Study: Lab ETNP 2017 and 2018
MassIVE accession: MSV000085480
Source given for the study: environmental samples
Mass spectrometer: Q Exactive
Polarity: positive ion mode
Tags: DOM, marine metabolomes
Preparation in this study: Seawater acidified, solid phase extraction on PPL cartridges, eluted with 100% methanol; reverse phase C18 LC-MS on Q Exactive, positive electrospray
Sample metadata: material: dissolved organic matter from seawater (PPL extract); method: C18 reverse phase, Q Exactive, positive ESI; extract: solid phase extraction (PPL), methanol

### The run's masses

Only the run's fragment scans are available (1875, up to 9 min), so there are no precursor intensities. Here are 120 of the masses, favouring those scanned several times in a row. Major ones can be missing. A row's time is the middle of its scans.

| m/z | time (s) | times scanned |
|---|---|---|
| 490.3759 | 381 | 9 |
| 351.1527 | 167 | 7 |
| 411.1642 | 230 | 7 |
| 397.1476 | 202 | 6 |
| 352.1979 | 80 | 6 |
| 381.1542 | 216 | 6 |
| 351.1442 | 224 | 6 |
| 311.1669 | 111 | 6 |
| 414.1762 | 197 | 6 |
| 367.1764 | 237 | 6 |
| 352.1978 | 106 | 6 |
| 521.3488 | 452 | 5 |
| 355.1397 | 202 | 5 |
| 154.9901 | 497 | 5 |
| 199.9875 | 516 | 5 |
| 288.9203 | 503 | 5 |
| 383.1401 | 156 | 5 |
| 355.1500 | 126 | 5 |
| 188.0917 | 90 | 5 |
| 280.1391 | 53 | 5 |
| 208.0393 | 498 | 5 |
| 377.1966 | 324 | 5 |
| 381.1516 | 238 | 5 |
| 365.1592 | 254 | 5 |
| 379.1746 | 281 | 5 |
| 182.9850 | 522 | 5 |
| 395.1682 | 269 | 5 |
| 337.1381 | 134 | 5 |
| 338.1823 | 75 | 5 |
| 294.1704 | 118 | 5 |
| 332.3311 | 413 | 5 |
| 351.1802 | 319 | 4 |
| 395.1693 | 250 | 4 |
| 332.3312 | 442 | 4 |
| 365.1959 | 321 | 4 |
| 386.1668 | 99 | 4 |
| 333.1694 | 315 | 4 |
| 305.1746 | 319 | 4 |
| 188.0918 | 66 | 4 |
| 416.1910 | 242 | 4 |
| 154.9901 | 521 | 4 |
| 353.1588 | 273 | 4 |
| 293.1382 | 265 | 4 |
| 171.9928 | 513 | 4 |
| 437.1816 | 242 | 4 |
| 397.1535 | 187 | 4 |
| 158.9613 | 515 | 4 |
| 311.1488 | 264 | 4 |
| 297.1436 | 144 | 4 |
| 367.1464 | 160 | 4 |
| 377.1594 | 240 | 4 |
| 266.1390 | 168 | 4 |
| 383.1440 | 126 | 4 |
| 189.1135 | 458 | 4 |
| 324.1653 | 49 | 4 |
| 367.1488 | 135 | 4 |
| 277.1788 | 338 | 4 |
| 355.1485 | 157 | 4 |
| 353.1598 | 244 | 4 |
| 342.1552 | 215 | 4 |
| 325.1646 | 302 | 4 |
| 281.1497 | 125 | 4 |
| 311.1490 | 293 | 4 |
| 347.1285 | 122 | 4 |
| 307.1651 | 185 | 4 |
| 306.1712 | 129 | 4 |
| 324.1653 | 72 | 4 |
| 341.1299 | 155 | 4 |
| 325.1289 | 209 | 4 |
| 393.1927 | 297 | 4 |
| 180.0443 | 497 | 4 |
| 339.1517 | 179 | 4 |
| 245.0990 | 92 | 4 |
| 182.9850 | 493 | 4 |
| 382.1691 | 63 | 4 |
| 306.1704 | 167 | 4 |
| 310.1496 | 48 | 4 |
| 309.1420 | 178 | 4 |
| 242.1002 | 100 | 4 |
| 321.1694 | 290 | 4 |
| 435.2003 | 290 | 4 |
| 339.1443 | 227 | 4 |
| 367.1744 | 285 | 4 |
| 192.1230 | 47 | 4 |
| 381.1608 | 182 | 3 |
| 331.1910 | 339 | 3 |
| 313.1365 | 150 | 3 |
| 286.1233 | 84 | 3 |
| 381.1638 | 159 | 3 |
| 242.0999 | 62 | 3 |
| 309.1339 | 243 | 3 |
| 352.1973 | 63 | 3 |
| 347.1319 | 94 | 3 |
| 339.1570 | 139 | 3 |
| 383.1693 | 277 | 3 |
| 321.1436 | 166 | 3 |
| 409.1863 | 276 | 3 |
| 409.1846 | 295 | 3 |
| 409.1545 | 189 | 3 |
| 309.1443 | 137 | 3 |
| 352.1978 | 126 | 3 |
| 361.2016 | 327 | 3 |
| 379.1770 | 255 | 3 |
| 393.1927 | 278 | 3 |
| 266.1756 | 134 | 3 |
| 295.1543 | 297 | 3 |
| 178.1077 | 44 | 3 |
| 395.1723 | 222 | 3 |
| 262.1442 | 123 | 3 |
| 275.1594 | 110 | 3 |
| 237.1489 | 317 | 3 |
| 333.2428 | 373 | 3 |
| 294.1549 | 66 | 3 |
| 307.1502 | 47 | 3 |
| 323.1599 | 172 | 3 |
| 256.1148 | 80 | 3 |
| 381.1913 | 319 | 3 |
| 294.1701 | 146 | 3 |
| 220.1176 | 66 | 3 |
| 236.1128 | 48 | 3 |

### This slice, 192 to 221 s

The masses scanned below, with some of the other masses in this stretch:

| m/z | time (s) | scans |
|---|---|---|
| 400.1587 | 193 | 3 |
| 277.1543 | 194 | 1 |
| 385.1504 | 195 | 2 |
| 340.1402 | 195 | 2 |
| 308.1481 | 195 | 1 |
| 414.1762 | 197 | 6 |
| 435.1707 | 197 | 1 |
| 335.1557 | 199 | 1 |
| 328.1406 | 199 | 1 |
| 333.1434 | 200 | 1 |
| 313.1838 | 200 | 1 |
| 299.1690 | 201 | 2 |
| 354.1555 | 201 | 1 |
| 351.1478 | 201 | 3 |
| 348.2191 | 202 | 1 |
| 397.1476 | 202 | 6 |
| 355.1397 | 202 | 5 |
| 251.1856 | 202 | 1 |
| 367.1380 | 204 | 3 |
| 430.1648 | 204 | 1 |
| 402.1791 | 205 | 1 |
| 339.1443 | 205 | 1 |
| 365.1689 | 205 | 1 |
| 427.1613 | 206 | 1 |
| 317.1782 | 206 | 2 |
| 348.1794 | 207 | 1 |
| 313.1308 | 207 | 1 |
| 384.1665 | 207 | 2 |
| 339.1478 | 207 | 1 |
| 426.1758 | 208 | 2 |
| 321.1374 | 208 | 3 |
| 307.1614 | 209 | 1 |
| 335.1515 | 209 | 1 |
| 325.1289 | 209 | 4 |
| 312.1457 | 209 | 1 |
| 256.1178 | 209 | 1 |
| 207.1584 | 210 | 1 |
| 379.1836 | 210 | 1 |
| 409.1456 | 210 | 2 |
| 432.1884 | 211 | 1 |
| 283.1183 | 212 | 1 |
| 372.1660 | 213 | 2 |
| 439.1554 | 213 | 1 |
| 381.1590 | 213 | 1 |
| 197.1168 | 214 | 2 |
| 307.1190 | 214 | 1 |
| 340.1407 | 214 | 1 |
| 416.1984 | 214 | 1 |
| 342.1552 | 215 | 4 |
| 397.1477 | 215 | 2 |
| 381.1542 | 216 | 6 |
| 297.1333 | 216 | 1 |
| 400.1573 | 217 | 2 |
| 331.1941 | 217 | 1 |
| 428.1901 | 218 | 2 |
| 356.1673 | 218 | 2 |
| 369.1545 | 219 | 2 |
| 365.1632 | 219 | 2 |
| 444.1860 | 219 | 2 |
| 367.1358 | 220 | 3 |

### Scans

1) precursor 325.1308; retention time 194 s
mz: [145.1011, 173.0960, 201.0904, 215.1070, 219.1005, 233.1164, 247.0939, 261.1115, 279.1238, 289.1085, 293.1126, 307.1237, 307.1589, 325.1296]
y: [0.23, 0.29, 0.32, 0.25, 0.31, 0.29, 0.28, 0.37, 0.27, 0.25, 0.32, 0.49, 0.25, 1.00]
Likely calcium adduct ion: CaC13H26O5Na+. (p = 0.55)

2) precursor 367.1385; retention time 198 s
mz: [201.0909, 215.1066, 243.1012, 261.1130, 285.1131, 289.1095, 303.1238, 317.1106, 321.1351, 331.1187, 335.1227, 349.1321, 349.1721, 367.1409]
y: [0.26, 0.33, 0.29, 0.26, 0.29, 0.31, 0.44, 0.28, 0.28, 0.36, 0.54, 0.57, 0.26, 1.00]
C18H23O8+; most likely C18H22O8 as [M+H]+. No structure assigned. (p = 0.96).
Assigned peaks: m/z 201.0909 C13H13O2+; m/z 215.1066 C14H15O2+; m/z 243.1012 C15H15O3+; m/z 261.1130 C15H17O4+; m/z 285.1131 C17H17O4+; m/z 303.1238 C17H19O5+ (loss of CH2O2 + H2O); m/z 331.1187 C18H19O6+ (loss of 2 H2O); m/z 367.1409 C18H23O8+ (precursor)

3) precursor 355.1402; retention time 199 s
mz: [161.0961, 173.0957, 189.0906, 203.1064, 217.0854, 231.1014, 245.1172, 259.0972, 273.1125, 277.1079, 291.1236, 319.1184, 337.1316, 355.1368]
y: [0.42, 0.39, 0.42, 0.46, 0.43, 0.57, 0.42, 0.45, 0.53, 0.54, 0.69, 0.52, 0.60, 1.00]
C17H23O8+; most likely C17H22O8 as [M+H]+. No structure assigned. (p = 0.96).
Assigned peaks: m/z 161.0961 C11H13O+; m/z 173.0957 C12H13O+; m/z 189.0906 C12H13O2+; m/z 203.1064 C13H15O2+; m/z 217.0854 C13H13O3+; m/z 231.1014 C14H15O3+; m/z 245.1172 C15H17O3+; m/z 259.0972 C15H15O4+; m/z 273.1125 C16H17O4+; m/z 277.1079 C15H17O5+ (loss of C2H6O3); m/z 291.1236 C16H19O5+ (loss of CH2O2 + H2O); m/z 319.1184 C17H19O6+ (loss of 2 H2O); m/z 355.1368 C17H23O8+ (precursor)

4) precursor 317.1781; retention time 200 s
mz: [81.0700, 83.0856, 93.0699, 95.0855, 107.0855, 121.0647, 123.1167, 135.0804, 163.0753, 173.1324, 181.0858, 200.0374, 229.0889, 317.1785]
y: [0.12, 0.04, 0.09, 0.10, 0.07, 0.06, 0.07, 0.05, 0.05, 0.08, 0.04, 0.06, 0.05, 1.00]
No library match. Candidate ion formulas, none certain: C16H29O4S+, score 0.29. Fragments with one fitting formula: 173.1324 C13H17+, 123.1167 C9H15+, 107.0855 C8H11+, 95.0855 C7H11+, 93.0699 C7H9+, 83.0856 C6H11+, 81.0700 C6H9+.

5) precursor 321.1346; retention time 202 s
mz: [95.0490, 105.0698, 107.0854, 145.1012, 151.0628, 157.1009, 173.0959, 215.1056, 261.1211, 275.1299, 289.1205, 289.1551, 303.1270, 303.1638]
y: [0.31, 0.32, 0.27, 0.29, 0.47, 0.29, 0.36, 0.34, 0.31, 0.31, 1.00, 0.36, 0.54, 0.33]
Ion formula probably C17H21O6+. This scan alone may not settle the call. (p = 0.76).
Assigned peaks: m/z 95.0490 C6H7O+; m/z 105.0698 C8H9+; m/z 107.0854 C8H11+; m/z 145.1012 C11H13+; m/z 157.1009 C12H13+; m/z 173.0959 C12H13O+

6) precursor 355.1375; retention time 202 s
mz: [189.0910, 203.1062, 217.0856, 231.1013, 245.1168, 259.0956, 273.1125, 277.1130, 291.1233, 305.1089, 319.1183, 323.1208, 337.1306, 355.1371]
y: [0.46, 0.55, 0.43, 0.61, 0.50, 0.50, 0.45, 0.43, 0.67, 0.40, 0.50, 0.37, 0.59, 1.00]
C17H23O8+; most likely C17H22O8 as [M+H]+. No structure assigned. (p = 0.92).
Assigned peaks: m/z 189.0910 C12H13O2+; m/z 203.1062 C13H15O2+; m/z 217.0856 C13H13O3+; m/z 231.1013 C14H15O3+; m/z 245.1168 C15H17O3+; m/z 259.0956 C15H15O4+; m/z 273.1125 C16H17O4+; m/z 291.1233 C16H19O5+ (loss of CH2O2 + H2O); m/z 319.1183 C17H19O6+ (loss of 2 H2O); m/z 355.1371 C17H23O8+ (precursor)

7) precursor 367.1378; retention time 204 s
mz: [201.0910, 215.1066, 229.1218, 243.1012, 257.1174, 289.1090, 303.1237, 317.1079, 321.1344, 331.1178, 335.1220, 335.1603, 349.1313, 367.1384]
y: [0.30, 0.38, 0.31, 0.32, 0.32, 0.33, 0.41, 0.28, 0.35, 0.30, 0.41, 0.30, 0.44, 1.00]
C18H23O8+; most likely C18H22O8 as [M+H]+. No structure assigned. (p = 0.96).
Assigned peaks: m/z 201.0910 C13H13O2+; m/z 215.1066 C14H15O2+; m/z 229.1218 C15H17O2+; m/z 243.1012 C15H15O3+; m/z 257.1174 C16H17O3+; m/z 303.1237 C17H19O5+ (loss of CH2O2 + H2O); m/z 321.1344 C17H21O6+ (loss of CH2O2); m/z 331.1178 C18H19O6+ (loss of 2 H2O); m/z 367.1384 C18H23O8+ (precursor)

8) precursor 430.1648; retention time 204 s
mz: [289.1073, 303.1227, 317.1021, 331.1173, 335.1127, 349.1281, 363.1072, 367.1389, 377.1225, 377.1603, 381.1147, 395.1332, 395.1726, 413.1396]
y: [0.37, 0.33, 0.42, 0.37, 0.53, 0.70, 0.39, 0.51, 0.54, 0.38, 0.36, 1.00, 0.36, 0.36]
Reads as metal adduct ion. (p = 0.60)

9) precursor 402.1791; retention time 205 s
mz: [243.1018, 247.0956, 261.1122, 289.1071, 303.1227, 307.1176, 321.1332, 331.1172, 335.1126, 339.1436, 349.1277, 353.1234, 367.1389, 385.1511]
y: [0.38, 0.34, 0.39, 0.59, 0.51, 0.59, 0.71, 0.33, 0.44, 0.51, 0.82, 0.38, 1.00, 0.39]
Likely calcium adduct ion: CaC17H32NO7+. (p = 0.85)

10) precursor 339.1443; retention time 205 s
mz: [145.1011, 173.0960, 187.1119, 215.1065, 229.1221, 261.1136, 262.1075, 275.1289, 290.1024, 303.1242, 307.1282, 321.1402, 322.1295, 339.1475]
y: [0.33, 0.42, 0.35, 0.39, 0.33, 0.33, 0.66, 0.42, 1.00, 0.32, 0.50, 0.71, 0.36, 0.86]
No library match. Formula: undetermined. Neutral losses: 2 H2O to 303.1242, CH2O2 + H2O to 275.1289. Fragments with one fitting formula: 145.1011 C11H13+.

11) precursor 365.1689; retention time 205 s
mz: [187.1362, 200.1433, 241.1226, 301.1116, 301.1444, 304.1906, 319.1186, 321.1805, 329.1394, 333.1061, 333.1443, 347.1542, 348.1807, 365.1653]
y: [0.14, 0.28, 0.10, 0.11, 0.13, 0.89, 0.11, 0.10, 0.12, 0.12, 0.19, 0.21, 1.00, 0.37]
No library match. Formula: undetermined.

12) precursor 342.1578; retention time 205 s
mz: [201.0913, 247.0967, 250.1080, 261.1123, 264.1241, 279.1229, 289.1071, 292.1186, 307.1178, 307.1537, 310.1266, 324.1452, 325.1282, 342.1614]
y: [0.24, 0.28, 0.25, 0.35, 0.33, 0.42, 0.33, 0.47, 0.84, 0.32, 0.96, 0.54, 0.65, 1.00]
Likely calcium adduct ion: CaC15H28NO5+. (p = 0.69)

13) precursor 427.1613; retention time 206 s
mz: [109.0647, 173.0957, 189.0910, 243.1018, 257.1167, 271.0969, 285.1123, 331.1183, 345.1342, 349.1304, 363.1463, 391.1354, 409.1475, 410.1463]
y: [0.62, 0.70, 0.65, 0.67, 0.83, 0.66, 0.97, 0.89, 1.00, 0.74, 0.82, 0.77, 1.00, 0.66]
C20H27O10+; most likely C20H26O10 as [M+H]+. No structure assigned. (p = 0.95).
Assigned peaks: m/z 109.0647 C7H9O+; m/z 173.0957 C12H13O+; m/z 189.0910 C12H13O2+; m/z 243.1018 C15H15O3+; m/z 257.1167 C16H17O3+; m/z 285.1123 C17H17O4+; m/z 331.1183 C18H19O6+; m/z 345.1342 C19H21O6+

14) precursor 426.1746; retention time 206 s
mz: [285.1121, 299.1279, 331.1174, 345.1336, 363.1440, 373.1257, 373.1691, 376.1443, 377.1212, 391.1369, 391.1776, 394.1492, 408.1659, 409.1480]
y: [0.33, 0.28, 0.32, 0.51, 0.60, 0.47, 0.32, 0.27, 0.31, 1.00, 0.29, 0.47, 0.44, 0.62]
Ion formula C20H28NO9+; adduct and structure open. (p = 1.00).
Assigned peaks: m/z 285.1121 C17H17O4+; m/z 299.1279 C18H19O4+; m/z 331.1174 C18H19O6+; m/z 345.1336 C19H21O6+; m/z 363.1440 C19H23O7+ (loss of CH5NO2); m/z 394.1492 C19H24NO8+ (loss of CH4O); m/z 408.1659 C20H26NO8+ (loss of H2O); m/z 409.1480 C20H25O9+ (loss of NH3)

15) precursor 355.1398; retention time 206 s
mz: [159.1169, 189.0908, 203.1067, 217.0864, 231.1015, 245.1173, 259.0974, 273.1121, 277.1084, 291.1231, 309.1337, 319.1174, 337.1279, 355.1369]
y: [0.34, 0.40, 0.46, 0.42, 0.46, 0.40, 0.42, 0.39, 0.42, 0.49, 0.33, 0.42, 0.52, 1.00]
C17H23O8+; most likely C17H22O8 as [M+H]+. No structure assigned. (p = 0.92).
Assigned peaks: m/z 159.1169 C12H15+; m/z 189.0908 C12H13O2+; m/z 203.1067 C13H15O2+; m/z 217.0864 C13H13O3+; m/z 231.1015 C14H15O3+; m/z 245.1173 C15H17O3+; m/z 259.0974 C15H15O4+; m/z 273.1121 C16H17O4+; m/z 291.1231 C16H19O5+ (loss of CH2O2 + H2O); m/z 309.1337 C16H21O6+ (loss of CH2O2); m/z 319.1174 C17H19O6+ (loss of 2 H2O); m/z 337.1279 C17H21O7+ (loss of H2O); m/z 355.1369 C17H23O8+ (precursor)

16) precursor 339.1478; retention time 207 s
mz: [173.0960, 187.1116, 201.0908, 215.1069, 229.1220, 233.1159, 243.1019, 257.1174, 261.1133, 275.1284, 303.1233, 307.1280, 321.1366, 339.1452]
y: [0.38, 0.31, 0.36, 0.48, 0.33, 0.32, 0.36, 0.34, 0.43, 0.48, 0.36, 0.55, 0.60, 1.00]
Likely calcium adduct ion: CaC14H25N3O4+. (p = 0.51)

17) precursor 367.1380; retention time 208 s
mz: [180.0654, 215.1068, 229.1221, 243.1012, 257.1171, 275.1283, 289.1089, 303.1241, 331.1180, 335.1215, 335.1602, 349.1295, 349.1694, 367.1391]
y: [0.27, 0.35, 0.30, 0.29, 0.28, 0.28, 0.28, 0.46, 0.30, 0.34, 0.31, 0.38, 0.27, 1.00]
C18H23O8+; most likely C18H22O8 as [M+H]+. No structure assigned. (p = 0.94).
Assigned peaks: m/z 215.1068 C14H15O2+; m/z 229.1221 C15H17O2+; m/z 243.1012 C15H15O3+; m/z 257.1171 C16H17O3+; m/z 275.1283 C16H19O4+ (loss of C2H4O4); m/z 331.1180 C18H19O6+ (loss of 2 H2O); m/z 349.1295 C18H21O7+ (loss of H2O); m/z 367.1391 C18H23O8+ (precursor)

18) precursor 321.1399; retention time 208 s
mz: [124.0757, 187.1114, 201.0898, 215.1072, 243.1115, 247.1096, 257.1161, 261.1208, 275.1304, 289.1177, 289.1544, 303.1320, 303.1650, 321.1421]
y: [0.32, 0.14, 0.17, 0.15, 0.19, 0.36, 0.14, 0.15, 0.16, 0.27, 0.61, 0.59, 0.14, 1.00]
Reads as metal adduct ion. (p = 0.57)

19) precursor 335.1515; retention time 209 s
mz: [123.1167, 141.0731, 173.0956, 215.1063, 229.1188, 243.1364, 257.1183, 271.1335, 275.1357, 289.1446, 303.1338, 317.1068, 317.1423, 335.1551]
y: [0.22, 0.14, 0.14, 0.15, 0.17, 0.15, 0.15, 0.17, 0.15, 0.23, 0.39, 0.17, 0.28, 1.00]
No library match. Formula: undetermined. Fragments with one fitting formula: 123.1167 C9H15+.

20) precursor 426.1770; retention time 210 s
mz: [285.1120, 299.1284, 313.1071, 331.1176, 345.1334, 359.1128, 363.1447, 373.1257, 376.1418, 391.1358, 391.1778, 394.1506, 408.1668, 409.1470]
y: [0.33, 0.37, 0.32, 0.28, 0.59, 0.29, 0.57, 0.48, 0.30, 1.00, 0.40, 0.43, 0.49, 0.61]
Ion formula C20H28NO9+; adduct and structure open. (p = 0.99).
Assigned peaks: m/z 285.1120 C17H17O4+; m/z 299.1284 C18H19O4+; m/z 313.1071 C18H17O5+; m/z 331.1176 C18H19O6+; m/z 345.1334 C19H21O6+; m/z 359.1128 C19H19O7+; m/z 363.1447 C19H23O7+ (loss of CH5NO2); m/z 394.1506 C19H24NO8+ (loss of CH4O); m/z 408.1668 C20H26NO8+ (loss of H2O)

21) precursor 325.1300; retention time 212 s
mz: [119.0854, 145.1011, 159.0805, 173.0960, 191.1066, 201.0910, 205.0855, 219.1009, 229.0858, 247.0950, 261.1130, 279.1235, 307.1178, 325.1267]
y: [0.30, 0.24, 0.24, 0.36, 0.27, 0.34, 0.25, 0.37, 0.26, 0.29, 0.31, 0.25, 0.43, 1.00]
C16H21O7+; most likely C16H20O7 as [M+H]+. No structure assigned. (p = 0.83).
Assigned peaks: m/z 119.0854 C9H11+; m/z 145.1011 C11H13+; m/z 159.0805 C11H11O+; m/z 173.0960 C12H13O+; m/z 191.1066 C12H15O2+; m/z 201.0910 C13H13O2+; m/z 205.0855 C12H13O3+; m/z 219.1009 C13H15O3+; m/z 229.0858 C14H13O3+; m/z 261.1130 C15H17O4+ (loss of CH2O2 + H2O); m/z 279.1235 C15H19O5+ (loss of CH2O2); m/z 307.1178 C16H19O6+ (loss of H2O); m/z 325.1267 C16H21O7+ (precursor)

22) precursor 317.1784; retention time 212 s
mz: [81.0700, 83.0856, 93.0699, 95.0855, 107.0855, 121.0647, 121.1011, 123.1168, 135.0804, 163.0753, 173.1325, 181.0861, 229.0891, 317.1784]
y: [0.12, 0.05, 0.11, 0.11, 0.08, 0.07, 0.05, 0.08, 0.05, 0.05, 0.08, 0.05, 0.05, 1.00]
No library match. Candidate ion formulas, none certain: C16H29O4S+, score 0.46. Fragments with one fitting formula: 173.1325 C13H17+, 123.1168 C9H15+, 121.1011 C9H13+, 107.0855 C8H11+, 95.0855 C7H11+, 93.0699 C7H9+, 83.0856 C6H11+, 81.0700 C6H9+.

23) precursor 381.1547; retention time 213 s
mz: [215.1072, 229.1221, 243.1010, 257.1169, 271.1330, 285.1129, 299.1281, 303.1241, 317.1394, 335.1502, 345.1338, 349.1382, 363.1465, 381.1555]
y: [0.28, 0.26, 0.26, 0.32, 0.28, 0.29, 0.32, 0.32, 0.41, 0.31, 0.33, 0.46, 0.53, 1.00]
C19H25O8+; most likely C19H24O8 as [M+H]+. No structure assigned. (p = 0.91).
Assigned peaks: m/z 215.1072 C14H15O2+; m/z 229.1221 C15H17O2+; m/z 243.1010 C15H15O3+; m/z 257.1169 C16H17O3+; m/z 271.1330 C17H19O3+; m/z 285.1129 C17H17O4+; m/z 299.1281 C18H19O4+; m/z 317.1394 C18H21O5+ (loss of CH2O2 + H2O); m/z 335.1502 C18H23O6+ (loss of CH2O2); m/z 345.1338 C19H21O6+ (loss of 2 H2O); m/z 381.1555 C19H25O8+ (precursor)

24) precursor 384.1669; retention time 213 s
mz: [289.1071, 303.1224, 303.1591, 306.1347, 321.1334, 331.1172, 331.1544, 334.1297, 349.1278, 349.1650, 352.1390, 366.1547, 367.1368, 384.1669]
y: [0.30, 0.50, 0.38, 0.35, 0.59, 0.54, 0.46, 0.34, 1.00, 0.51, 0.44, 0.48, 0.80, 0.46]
Reads as metal adduct ion. (p = 0.78)

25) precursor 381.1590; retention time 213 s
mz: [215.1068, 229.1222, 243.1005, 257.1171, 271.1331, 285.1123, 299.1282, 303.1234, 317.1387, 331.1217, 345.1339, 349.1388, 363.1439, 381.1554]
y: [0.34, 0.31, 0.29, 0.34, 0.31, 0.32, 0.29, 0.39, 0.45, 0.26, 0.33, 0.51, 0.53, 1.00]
Likely calcium adduct ion: CaC15H32NO5Cl+. (p = 0.62)

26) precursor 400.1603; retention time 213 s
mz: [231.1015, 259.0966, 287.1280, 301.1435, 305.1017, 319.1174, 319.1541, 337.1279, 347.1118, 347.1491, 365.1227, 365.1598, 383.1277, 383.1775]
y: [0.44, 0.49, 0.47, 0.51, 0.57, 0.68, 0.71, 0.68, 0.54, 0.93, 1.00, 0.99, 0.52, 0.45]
Ion formula C18H26NO9+; adduct and structure open. (p = 1.00).
Assigned peaks: m/z 231.1015 C14H15O3+; m/z 259.0966 C15H15O4+; m/z 287.1280 C17H19O4+; m/z 305.1017 C16H17O6+; m/z 319.1174 C17H19O6+; m/z 337.1279 C17H21O7+ (loss of CH5NO2); m/z 347.1118 C18H19O7+ (loss of 2 H2O + NH3); m/z 365.1227 C18H21O8+ (loss of H2O + NH3)

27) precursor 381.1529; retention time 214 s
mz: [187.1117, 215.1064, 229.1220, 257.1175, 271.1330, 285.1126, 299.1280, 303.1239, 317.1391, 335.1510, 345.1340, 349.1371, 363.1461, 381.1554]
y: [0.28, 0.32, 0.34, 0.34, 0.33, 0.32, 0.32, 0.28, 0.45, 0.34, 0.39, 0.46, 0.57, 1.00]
C19H25O8+; most likely C19H24O8 as [M+H]+. No structure assigned. (p = 0.91).
Assigned peaks: m/z 187.1117 C13H15O+; m/z 215.1064 C14H15O2+; m/z 229.1220 C15H17O2+; m/z 257.1175 C16H17O3+; m/z 271.1330 C17H19O3+; m/z 285.1126 C17H17O4+; m/z 299.1280 C18H19O4+; m/z 303.1239 C17H19O5+ (loss of C2H6O3); m/z 317.1391 C18H21O5+ (loss of CH2O2 + H2O); m/z 345.1340 C19H21O6+ (loss of 2 H2O); m/z 381.1554 C19H25O8+ (precursor)

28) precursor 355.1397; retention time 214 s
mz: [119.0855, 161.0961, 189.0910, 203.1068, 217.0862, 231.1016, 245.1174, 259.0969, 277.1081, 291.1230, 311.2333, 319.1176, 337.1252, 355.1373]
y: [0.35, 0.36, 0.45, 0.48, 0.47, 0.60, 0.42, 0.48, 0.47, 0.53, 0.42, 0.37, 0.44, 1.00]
C17H23O8+; most likely C17H22O8 as [M+H]+. No structure assigned. (p = 0.92).
Assigned peaks: m/z 119.0855 C9H11+; m/z 161.0961 C11H13O+; m/z 189.0910 C12H13O2+; m/z 203.1068 C13H15O2+; m/z 217.0862 C13H13O3+; m/z 231.1016 C14H15O3+; m/z 245.1174 C15H17O3+; m/z 259.0969 C15H15O4+; m/z 277.1081 C15H17O5+ (loss of C2H6O3); m/z 291.1230 C16H19O5+ (loss of CH2O2 + H2O); m/z 319.1176 C17H19O6+ (loss of 2 H2O); m/z 355.1373 C17H23O8+ (precursor)

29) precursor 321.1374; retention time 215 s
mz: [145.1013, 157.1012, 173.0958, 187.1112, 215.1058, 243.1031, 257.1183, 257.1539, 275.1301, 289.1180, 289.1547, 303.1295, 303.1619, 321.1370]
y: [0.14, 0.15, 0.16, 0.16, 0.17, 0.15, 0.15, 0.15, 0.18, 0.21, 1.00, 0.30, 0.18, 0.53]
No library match. Formula: undetermined. Fragments with one fitting formula: 157.1012 C12H13+, 145.1013 C11H13+.

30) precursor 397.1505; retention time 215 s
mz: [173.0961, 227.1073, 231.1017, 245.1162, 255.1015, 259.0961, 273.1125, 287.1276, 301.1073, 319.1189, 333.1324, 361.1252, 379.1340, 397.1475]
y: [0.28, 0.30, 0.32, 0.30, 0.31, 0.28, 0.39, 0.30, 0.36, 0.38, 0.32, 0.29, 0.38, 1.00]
C19H25O9+; most likely C19H24O9 as [M+H]+. No structure assigned. (p = 0.84).
Assigned peaks: m/z 173.0961 C12H13O+; m/z 227.1073 C15H15O2+; m/z 231.1017 C14H15O3+; m/z 245.1162 C15H17O3+; m/z 255.1015 C16H15O3+; m/z 259.0961 C15H15O4+; m/z 273.1125 C16H17O4+; m/z 287.1276 C17H19O4+; m/z 301.1073 C17H17O5+; m/z 319.1189 C17H19O6+ (loss of C2H6O3); m/z 333.1324 C18H21O6+ (loss of CH2O2 + H2O); m/z 397.1475 C19H25O9+ (precursor)

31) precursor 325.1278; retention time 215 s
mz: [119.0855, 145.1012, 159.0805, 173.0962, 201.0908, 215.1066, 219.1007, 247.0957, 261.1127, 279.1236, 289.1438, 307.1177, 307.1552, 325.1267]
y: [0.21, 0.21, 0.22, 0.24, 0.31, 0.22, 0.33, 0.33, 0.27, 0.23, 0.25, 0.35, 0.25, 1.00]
C16H21O7+; most likely C16H20O7 as [M+H]+. No structure assigned. (p = 0.83).
Assigned peaks: m/z 119.0855 C9H11+; m/z 145.1012 C11H13+; m/z 159.0805 C11H11O+; m/z 173.0962 C12H13O+; m/z 201.0908 C13H13O2+; m/z 215.1066 C14H15O2+; m/z 219.1007 C13H15O3+; m/z 247.0957 C14H15O4+ (loss of C2H6O3); m/z 261.1127 C15H17O4+ (loss of CH2O2 + H2O); m/z 279.1236 C15H19O5+ (loss of CH2O2); m/z 307.1177 C16H19O6+ (loss of H2O); m/z 325.1267 C16H21O7+ (precursor)

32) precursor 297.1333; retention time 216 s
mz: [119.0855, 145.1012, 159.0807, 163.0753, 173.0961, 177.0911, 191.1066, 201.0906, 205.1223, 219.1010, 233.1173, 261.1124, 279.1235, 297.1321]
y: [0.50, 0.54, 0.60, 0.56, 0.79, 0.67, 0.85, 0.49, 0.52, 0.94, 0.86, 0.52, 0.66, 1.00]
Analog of Artemisitene (C=C1C(=O)OC2OC3(C)CCC4C(C)CCC1C24OO3); mass difference +15.9949, +O. That gives C15H20O6 ([M+H]+). Treat the relationship as a lead only.
Assigned peaks: m/z 119.0855 C9H11+; m/z 145.1012 C11H13+; m/z 159.0807 C11H11O+; m/z 163.0753 C10H11O2+; m/z 173.0961 C12H13O+; m/z 177.0911 C11H13O2+; m/z 191.1066 C12H15O2+; m/z 201.0906 C13H13O2+; m/z 205.1223 C13H17O2+ (loss of C2H4O4); m/z 219.1010 C13H15O3+ (loss of C2H6O3); m/z 233.1173 C14H17O3+ (loss of CH2O2 + H2O); m/z 261.1124 C15H17O4+ (loss of 2 H2O); m/z 279.1235 C15H19O5+ (loss of H2O); m/z 297.1321 C15H21O6+ (precursor)

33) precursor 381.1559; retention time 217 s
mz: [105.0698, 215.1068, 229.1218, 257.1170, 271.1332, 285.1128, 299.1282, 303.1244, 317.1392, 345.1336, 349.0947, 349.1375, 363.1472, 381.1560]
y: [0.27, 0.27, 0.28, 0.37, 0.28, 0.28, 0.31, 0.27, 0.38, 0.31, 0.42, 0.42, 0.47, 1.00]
Ion formula probably C20H21N4O4+. (p = 0.54).
Assigned peaks: m/z 105.0698 C8H9+; m/z 215.1068 C14H15O2+; m/z 229.1218 C15H17O2+; m/z 257.1170 C16H17O3+; m/z 271.1332 C17H19O3+; m/z 303.1244 C18H15N4O+ (loss of C2H6O3); m/z 317.1392 C19H17N4O+ (loss of CH2O2 + H2O); m/z 345.1336 C20H17N4O2+ (loss of 2 H2O); m/z 381.1560 C20H21N4O4+ (precursor)

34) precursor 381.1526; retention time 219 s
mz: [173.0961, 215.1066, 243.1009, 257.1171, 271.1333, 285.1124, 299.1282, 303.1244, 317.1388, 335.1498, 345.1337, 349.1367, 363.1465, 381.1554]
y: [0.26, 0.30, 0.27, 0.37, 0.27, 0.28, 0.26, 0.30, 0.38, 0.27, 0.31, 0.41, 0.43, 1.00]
C19H25O8+; most likely C19H24O8 as [M+H]+. No structure assigned. (p = 0.90).
Assigned peaks: m/z 173.0961 C12H13O+; m/z 215.1066 C14H15O2+; m/z 243.1009 C15H15O3+; m/z 257.1171 C16H17O3+; m/z 271.1333 C17H19O3+; m/z 285.1124 C17H17O4+; m/z 299.1282 C18H19O4+; m/z 317.1388 C18H21O5+ (loss of CH2O2 + H2O); m/z 335.1498 C18H23O6+ (loss of CH2O2); m/z 345.1337 C19H21O6+ (loss of 2 H2O); m/z 381.1554 C19H25O8+ (precursor)

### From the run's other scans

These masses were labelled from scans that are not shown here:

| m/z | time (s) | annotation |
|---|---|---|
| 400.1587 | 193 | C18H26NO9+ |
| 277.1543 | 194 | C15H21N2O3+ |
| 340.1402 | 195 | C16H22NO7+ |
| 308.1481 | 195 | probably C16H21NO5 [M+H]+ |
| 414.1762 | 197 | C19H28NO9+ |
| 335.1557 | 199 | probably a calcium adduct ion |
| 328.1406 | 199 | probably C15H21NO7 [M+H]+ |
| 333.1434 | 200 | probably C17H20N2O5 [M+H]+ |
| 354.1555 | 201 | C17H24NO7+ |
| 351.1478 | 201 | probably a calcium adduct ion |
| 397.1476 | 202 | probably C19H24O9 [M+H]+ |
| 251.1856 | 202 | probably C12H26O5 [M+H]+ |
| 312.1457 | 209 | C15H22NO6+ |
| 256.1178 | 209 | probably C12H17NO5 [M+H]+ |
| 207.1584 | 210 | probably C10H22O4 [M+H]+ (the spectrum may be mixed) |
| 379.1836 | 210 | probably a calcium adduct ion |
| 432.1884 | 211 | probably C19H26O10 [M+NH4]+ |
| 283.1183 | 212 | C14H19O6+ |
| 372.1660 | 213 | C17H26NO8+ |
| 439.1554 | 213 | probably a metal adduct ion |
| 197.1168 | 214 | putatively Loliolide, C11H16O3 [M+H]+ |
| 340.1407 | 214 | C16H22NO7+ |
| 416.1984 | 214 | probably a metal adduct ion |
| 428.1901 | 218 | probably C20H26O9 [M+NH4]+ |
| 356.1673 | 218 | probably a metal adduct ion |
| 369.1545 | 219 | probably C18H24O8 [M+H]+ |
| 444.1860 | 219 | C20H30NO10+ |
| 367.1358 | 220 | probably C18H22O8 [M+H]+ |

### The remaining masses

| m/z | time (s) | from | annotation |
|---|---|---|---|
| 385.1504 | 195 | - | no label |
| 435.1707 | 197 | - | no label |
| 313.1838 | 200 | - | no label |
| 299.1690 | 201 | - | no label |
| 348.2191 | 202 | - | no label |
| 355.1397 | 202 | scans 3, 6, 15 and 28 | probably C17H22O8 [M+H]+ |
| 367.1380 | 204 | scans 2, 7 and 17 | probably C18H22O8 [M+H]+ |
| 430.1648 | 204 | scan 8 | probably a metal adduct ion |
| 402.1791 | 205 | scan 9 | probably a calcium adduct ion |
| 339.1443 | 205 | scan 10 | no label |
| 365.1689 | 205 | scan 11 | no label |
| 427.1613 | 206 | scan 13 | probably C20H26O10 [M+H]+ |
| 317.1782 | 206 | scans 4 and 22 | no label |
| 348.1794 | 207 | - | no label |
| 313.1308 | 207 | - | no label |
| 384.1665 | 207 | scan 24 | probably a metal adduct ion |
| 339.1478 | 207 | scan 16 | probably a calcium adduct ion |
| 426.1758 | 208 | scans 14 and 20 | C20H28NO9+ |
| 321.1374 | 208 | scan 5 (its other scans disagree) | tentatively C17H21O6+ |
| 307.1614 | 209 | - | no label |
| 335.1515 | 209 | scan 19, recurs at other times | no label (perhaps background, or a peak's tail) |
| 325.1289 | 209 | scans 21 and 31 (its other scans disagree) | probably C16H20O7 [M+H]+ |
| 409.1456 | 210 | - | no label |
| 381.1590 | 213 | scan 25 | probably a calcium adduct ion |
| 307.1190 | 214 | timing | probably [M+H-H2O]+ of the molecule that gives 325.1289 (C16H20O7) |
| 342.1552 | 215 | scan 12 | probably a calcium adduct ion |
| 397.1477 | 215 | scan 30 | probably C19H24O9 [M+H]+ |
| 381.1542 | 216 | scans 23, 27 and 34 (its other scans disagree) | probably C19H24O8 [M+H]+ |
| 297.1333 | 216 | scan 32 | probably C15H20O6 [M+H]+ |
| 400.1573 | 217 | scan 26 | C18H26NO9+ |
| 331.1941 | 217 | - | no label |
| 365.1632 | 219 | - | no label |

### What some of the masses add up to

- At 209 s, 2 masses probably come from one molecule, C16H20O7: 325.1289 [M+H]+ and 307.1190 [M+H-H2O]+.